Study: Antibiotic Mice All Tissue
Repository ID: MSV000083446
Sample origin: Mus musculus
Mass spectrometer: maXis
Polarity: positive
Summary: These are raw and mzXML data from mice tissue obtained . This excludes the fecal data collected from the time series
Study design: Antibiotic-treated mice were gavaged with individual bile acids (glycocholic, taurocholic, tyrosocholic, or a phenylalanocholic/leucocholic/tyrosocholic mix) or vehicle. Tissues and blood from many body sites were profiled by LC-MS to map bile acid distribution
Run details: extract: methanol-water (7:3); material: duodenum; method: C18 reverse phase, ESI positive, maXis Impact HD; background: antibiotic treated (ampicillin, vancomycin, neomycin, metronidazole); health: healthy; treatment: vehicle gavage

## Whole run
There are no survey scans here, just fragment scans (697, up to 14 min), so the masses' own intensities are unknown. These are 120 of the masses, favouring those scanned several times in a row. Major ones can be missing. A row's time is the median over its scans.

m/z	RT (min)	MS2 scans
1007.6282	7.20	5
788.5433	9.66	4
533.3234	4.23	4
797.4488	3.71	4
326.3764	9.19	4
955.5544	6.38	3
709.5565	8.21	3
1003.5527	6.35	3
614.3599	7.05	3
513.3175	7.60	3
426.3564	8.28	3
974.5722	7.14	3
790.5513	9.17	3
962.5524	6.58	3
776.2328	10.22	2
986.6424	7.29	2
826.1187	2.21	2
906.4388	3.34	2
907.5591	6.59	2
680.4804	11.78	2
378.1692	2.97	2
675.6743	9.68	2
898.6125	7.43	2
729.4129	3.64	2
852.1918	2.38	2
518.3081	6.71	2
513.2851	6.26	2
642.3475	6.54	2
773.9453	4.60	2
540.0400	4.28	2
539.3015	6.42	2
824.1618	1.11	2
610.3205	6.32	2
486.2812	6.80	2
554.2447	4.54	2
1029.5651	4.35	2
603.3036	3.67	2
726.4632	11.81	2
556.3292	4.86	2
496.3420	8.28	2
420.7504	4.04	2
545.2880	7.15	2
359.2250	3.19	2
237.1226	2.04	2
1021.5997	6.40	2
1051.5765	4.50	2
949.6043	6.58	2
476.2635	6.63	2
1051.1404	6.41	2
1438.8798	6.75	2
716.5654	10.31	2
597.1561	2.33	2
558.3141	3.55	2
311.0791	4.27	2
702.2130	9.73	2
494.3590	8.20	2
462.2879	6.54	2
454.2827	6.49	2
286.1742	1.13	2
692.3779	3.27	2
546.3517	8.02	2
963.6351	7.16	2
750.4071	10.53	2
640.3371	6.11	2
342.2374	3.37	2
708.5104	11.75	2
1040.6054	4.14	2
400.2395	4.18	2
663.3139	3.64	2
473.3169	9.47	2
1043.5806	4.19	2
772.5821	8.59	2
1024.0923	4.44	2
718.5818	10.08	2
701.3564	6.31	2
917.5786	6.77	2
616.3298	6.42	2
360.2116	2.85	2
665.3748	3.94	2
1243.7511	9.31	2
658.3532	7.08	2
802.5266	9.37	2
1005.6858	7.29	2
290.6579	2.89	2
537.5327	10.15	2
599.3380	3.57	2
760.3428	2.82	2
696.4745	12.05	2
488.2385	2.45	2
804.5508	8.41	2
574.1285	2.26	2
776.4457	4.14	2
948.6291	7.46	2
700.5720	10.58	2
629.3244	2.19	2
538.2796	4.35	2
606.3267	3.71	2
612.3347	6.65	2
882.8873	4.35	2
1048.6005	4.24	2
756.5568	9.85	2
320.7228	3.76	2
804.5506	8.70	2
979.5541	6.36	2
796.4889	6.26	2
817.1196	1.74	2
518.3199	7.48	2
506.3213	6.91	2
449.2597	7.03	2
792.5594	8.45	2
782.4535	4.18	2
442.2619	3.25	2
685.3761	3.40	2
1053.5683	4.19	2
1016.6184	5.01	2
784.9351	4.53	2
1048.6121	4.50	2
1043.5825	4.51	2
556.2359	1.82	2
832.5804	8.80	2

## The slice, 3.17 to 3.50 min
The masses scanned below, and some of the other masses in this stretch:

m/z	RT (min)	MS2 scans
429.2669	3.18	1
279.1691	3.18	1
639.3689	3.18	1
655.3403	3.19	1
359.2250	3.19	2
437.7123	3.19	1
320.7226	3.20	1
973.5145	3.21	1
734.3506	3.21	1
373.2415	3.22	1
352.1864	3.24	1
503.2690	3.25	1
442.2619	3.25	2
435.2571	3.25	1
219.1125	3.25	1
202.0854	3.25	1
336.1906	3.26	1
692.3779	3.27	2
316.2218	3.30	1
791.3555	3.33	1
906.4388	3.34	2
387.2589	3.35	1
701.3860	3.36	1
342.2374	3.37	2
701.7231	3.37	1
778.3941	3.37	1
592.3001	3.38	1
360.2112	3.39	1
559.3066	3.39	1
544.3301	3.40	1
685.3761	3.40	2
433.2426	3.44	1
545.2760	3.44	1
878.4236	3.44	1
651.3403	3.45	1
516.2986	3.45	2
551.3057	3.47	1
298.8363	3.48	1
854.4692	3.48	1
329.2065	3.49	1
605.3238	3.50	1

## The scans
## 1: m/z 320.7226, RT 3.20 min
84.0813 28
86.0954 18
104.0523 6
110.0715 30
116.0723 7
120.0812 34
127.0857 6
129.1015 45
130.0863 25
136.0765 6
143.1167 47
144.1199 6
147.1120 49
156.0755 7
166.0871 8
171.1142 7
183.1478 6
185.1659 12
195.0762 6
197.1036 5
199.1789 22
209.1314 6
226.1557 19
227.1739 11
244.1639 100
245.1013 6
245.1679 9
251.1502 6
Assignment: Small ions: 120.0812 C8H10N+, 86.0954 C5H12N+, 84.0813 C5H10N+.

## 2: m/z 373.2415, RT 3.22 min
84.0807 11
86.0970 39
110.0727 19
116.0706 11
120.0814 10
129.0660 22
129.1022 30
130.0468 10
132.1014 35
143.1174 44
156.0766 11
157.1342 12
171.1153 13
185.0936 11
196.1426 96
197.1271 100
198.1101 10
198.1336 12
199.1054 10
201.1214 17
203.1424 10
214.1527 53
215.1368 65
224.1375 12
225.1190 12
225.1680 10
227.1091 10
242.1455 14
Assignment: Ion C17H33N4O5+, likely [M+H]+ of C17H32N4O5; structure open. A better scan would help confirm this.
Annotated peaks: m/z 225.1190 C6H17N4O5+; m/z 224.1375 C11H18N3O2+; m/z 215.1368 C10H19N2O3+; m/z 214.1527 C10H20N3O2+; m/z 203.1424 C14H19O+; m/z 201.1214 C9H17N2O3+; m/z 199.1054 C9H15N2O3+; m/z 197.1271 C10H17N2O2+; m/z 196.1426 C10H18N3O+; m/z 185.0936 C11H11N3+•; m/z 171.1153 C13H15+; m/z 157.1342 C8H17N2O+; m/z 156.0766 C6H10N3O2+; m/z 143.1174 C7H15N2O+; m/z 132.1014 C6H14NO2+; m/z 129.1022 C6H13N2O+; m/z 129.0660 C5H9N2O2+; m/z 120.0814 C8H10N+; m/z 116.0706 C5H10NO2+; m/z 86.0970 C5H12N+; m/z 84.0807 C5H10N+

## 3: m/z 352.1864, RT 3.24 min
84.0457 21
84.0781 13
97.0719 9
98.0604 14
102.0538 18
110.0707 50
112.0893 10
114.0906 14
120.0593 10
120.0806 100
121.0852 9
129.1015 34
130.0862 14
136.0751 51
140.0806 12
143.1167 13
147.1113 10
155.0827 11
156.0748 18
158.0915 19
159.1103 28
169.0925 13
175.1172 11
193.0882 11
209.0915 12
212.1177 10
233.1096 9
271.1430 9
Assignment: Small ions: 147.1113 C6H15N2O2+, 120.0806 C8H10N+, 102.0538 C4H8NO2+, 98.0604 C5H8NO+.

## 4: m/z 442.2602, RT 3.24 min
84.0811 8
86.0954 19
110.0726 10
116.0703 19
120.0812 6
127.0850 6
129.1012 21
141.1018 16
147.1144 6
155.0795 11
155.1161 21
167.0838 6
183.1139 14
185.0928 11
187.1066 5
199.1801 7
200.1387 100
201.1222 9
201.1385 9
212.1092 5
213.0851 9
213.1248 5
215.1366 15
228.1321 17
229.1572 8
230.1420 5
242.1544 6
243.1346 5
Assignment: Small ions: 120.0812 C8H10N+, 116.0703 C5H10NO2+, 86.0954 C5H12N+, 84.0811 C5H10N+.

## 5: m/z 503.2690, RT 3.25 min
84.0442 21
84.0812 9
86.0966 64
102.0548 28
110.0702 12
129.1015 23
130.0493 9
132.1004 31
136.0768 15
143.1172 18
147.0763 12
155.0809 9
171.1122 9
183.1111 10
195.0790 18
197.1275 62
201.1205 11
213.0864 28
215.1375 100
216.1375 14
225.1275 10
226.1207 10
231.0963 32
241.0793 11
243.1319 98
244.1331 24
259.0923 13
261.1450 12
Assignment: Best ion formula, uncertain: C22H39N4O9+.
Annotated peaks: m/z 261.1450 C11H21N2O5+; m/z 259.0923 C10H15N2O6+; m/z 243.1319 C11H19N2O4+; m/z 241.0793 C10H13N2O5+; m/z 231.0963 C9H15N2O5+; m/z 226.1207 C15H16NO+; m/z 225.1275 C16H17O+; m/z 216.1375 C14H18NO+; m/z 215.1375 C10H19N2O3+; m/z 213.0864 C9H13N2O4+; m/z 197.1275 C10H17N2O2+; m/z 195.0790 C14H11O+; m/z 183.1111 C9H15N2O2+; m/z 171.1122 C8H15N2O2+; m/z 155.0809 C7H11N2O2+; m/z 147.0763 C5H11N2O3+; m/z 143.1172 C7H15N2O+; m/z 130.0493 C5H8NO3+; m/z 129.1015 C6H13N2O+; m/z 110.0702 C5H8N3+; m/z 102.0548 C4H8NO2+; m/z 86.0966 C5H12N+; m/z 84.0812 C5H10N+; m/z 84.0442 C4H6NO+
Candidates for C22H38N4O9 [M+H]+, with the chance of each: CC(C)CC(N)C(=O)NC(CCC(=O)O)C(=O)NC(CCC(=O)O)C(=O)NC(CC(C)C)C(=O)O 0.15; none of these 0.85

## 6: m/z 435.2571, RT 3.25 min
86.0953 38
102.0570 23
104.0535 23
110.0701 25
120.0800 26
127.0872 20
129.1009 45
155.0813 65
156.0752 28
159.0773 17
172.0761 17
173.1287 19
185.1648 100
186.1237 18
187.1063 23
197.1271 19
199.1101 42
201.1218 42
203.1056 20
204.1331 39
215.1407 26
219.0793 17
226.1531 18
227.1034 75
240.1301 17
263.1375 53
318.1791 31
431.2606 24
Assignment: Small ions: 127.0872 C6H11N2O+, 120.0800 C8H10N+, 86.0953 C5H12N+.

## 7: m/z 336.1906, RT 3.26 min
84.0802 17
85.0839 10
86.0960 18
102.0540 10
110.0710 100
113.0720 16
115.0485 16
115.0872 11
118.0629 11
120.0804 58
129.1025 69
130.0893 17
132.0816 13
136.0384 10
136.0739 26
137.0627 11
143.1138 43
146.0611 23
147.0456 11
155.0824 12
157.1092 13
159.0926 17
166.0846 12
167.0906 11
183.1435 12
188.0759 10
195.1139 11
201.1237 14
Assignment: Ion C17H26N3O4+, likely [M+H]+ of C17H25N3O4; structure open. A better scan would help confirm this.
Annotated peaks: m/z 201.1237 C9H17N2O3+; m/z 166.0846 C9H12NO2+; m/z 136.0739 C8H10NO+; m/z 136.0384 C7H6NO2+; m/z 129.1025 C6H13N2O+; m/z 120.0804 C8H10N+; m/z 115.0872 C5H11N2O+; m/z 110.0710 C5H8N3+; m/z 102.0540 C4H8NO2+; m/z 86.0960 C5H12N+; m/z 84.0802 C5H10N+
Candidates for C17H25N3O4 [M+H]+, with the chance of each: Val-Ala-Phe, CC(NC(=O)C(N)C(C)C)C(=O)NC(Cc1ccccc1)C(=O)O 0.07; Gly-Leu-Phe, CC(C)CC(NC(=O)CN)C(=O)NC(Cc1ccccc1)C(=O)O 0.05; Phe-Gly-Leu, CC(C)CC(NC(=O)CNC(=O)C(N)Cc1ccccc1)C(=O)O 0.03; none of these 0.85

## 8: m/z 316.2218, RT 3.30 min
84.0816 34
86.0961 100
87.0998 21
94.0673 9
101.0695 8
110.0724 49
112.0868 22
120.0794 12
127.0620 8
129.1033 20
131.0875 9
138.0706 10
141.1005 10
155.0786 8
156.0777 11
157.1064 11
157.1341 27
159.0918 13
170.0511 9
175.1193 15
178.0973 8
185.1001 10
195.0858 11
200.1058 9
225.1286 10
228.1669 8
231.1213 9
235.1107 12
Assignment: Best ion formula, uncertain: C15H30N3O4+. A better scan would help confirm this.
Annotated peaks: m/z 159.0918 C10H11N2+; m/z 157.1341 C8H17N2O+; m/z 141.1005 C7H13N2O+; m/z 120.0794 C8H10N+; m/z 112.0868 C5H10N3+; m/z 101.0695 C4H9N2O+; m/z 86.0961 C5H12N+; m/z 84.0816 C5H10N+

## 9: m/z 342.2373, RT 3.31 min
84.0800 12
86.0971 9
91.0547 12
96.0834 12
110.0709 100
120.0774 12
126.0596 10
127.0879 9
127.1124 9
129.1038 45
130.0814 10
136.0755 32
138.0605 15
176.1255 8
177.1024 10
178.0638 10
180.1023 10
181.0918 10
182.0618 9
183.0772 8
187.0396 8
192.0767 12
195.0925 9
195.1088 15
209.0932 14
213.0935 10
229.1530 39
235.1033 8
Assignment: Small ions: 127.1124 C8H15O+, 91.0547 C7H7+, 86.0971 C5H12N+, 84.0800 C5H10N+.

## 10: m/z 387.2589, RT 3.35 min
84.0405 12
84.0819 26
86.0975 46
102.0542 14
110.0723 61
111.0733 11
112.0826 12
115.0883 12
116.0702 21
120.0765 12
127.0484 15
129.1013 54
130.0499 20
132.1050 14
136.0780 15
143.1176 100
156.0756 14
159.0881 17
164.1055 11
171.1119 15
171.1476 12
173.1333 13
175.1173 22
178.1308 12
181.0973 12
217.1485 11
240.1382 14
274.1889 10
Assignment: Small ions: 130.0499 C5H8NO3+, 116.0702 C5H10NO2+, 102.0542 C4H8NO2+.

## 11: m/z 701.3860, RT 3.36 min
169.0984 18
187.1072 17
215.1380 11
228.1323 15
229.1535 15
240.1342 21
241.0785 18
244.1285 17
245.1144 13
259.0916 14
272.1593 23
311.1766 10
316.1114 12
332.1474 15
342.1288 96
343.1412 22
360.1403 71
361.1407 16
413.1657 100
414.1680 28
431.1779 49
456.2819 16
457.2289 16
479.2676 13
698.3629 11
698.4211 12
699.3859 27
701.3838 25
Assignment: Candidate ion formulas, none certain: C41H51F2N4O4+, score 0.39; C38H52F3N4O5+, score 0.20.

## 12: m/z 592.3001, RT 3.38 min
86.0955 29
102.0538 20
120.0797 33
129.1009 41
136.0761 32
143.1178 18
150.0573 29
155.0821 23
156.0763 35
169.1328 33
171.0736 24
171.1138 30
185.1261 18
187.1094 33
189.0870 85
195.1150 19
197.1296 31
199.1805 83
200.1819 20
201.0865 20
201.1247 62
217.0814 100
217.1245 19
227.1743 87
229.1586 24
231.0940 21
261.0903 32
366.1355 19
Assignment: Small ions: 136.0761 C8H10NO+, 102.0538 C4H8NO2+, 86.0955 C5H12N+.

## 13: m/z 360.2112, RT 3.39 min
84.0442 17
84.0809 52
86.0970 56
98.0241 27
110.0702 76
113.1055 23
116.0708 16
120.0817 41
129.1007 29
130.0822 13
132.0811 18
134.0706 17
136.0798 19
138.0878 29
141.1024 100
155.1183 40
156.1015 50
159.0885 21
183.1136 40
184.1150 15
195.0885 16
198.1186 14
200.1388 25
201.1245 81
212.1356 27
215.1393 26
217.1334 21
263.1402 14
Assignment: Ion C16H30N3O6+, likely [M+H]+ of C16H29N3O6; structure open. A better scan would help confirm this.
Annotated peaks: m/z 217.1334 C13H17N2O+; m/z 215.1393 C10H19N2O3+; m/z 200.1388 C9H18N3O2+; m/z 195.0885 C10H13NO3+•; m/z 156.1015 C8H14NO2+; m/z 155.1183 C8H15N2O+; m/z 141.1024 C7H13N2O+; m/z 138.0878 C3H12N3O3+; m/z 134.0706 C7H8N3+; m/z 132.0811 C9H10N+; m/z 129.1007 C6H13N2O+; m/z 116.0708 C5H10NO2+; m/z 110.0702 C5H8N3+; m/z 98.0241 C4H4NO2+; m/z 86.0970 C5H12N+; m/z 84.0809 C5H10N+; m/z 84.0442 C4H6NO+

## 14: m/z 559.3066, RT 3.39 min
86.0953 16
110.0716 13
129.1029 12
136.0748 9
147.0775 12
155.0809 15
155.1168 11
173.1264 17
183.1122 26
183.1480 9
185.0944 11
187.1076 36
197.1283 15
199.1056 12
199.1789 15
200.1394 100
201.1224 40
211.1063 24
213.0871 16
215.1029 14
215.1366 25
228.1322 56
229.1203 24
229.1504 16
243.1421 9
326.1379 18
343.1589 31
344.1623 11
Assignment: Ion C24H43N6O9+, likely [M+H]+ of C24H42N6O9; structure open. A better scan would help confirm this.
Annotated peaks: m/z 343.1589 C14H23N4O6+; m/z 211.1063 C10H15N2O3+; m/z 201.1224 C9H17N2O3+; m/z 200.1394 C9H18N3O2+; m/z 199.1789 C11H23N2O+; m/z 197.1283 C10H17N2O2+; m/z 187.1076 C8H15N2O3+; m/z 185.0944 C13H13O+; m/z 183.1480 C10H19N2O+; m/z 183.1122 C9H15N2O2+; m/z 155.1168 C8H15N2O+; m/z 155.0809 C7H11N2O2+; m/z 147.0775 C8H9N3+•; m/z 136.0748 C8H10NO+; m/z 129.1029 C6H13N2O+; m/z 110.0716 C5H8N3+; m/z 86.0953 C5H12N+
Candidates for C24H42N6O9 [M+H]+, with the chance of each: CC(C)CC(NC(=O)C(N)CC(N)=O)C(=O)NC(CC(=O)O)C(=O)NC(C(=O)NC(C(=O)O)C(C)C)C(C)C (in silico) 0.12; none of these 0.88

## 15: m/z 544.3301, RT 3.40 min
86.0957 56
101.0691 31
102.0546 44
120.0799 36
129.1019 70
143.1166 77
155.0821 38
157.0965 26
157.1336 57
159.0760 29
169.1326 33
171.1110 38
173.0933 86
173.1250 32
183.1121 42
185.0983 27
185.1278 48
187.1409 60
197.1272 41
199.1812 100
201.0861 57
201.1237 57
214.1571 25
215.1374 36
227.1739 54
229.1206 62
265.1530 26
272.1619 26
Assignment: Small ions: 157.1336 C8H17N2O+, 120.0799 C8H10N+, 102.0546 C4H8NO2+, 86.0957 C5H12N+.

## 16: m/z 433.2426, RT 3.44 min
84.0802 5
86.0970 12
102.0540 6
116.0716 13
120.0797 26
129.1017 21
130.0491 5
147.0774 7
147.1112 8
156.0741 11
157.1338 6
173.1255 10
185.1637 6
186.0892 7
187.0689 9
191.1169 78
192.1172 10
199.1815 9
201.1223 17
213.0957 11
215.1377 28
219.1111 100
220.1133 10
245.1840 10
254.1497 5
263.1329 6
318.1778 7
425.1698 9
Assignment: Small ions: 157.1338 C8H17N2O+, 147.1112 C6H15N2O2+, 130.0491 C5H8NO3+, 102.0540 C4H8NO2+, 86.0970 C5H12N+, 84.0802 C5H10N+.

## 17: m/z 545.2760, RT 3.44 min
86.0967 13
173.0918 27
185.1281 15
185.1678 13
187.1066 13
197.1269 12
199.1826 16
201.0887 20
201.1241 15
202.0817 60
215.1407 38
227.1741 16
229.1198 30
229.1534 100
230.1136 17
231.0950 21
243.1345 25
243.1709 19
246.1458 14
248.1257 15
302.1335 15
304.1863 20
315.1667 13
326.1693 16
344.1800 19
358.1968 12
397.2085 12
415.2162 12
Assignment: Small ions: 86.0967 C5H12N+.

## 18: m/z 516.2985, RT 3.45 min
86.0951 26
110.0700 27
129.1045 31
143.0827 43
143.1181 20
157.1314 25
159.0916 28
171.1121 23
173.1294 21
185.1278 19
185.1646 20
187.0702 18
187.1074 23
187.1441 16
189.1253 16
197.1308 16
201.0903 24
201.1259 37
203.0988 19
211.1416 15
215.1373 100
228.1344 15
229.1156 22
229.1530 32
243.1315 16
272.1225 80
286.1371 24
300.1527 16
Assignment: Best ion formula, uncertain: C23H42N5O8+. A better scan would help confirm this.
Annotated peaks: m/z 300.1527 C13H22N3O5+; m/z 286.1371 C12H20N3O5+; m/z 272.1225 C11H18N3O5+; m/z 229.1530 C11H21N2O3+; m/z 228.1344 C10H18N3O3+; m/z 215.1373 C10H19N2O3+; m/z 201.1259 C14H17O+; m/z 201.0903 C13H13O2+; m/z 197.1308 C15H17+; m/z 187.1441 C9H19N2O2+; m/z 187.1074 C8H15N2O3+; m/z 187.0702 C7H11N2O4+; m/z 185.1646 C10H21N2O+; m/z 185.1278 C9H17N2O2+; m/z 171.1121 C8H15N2O2+; m/z 159.0916 C10H11N2+; m/z 143.1181 C7H15N2O+; m/z 110.0700 C5H8N3+; m/z 86.0951 C5H12N+

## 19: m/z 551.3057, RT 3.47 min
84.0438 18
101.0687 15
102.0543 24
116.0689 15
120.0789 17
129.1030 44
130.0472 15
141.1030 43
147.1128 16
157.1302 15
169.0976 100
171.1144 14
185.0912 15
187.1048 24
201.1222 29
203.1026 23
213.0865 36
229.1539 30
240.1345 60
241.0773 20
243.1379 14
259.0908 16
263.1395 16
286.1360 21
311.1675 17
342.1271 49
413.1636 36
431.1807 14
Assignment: Small ions: 129.1030 C6H13N2O+, 116.0689 C5H10NO2+, 102.0543 C4H8NO2+, 84.0438 C4H6NO+.

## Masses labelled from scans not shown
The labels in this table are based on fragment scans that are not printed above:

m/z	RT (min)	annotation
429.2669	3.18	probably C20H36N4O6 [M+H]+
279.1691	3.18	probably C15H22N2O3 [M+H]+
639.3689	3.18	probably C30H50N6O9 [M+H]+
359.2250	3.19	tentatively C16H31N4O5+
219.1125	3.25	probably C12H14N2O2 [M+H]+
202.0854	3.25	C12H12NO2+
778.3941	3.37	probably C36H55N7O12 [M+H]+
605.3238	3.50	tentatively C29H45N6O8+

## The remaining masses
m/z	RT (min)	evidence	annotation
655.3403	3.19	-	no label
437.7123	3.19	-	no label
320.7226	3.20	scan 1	no label
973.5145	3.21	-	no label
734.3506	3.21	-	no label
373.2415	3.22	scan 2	probably C17H32N4O5 [M+H]+
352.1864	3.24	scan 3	no label
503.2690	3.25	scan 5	tentatively C22H39N4O9+
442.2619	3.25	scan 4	no label
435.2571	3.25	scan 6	no label
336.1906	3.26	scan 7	probably C17H25N3O4 [M+H]+
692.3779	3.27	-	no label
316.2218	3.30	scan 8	tentatively C15H30N3O4+
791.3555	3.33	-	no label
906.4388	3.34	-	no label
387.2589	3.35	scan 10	no label
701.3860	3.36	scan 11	no label
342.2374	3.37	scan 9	no label
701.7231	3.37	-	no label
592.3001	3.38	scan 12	no label
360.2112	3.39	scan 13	probably C16H29N3O6 [M+H]+
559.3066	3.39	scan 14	probably C24H42N6O9 [M+H]+
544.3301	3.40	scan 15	no label
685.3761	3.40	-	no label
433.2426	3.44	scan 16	no label
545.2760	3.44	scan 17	no label
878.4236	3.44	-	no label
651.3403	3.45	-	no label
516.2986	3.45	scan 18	tentatively C23H42N5O8+
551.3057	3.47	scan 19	no label
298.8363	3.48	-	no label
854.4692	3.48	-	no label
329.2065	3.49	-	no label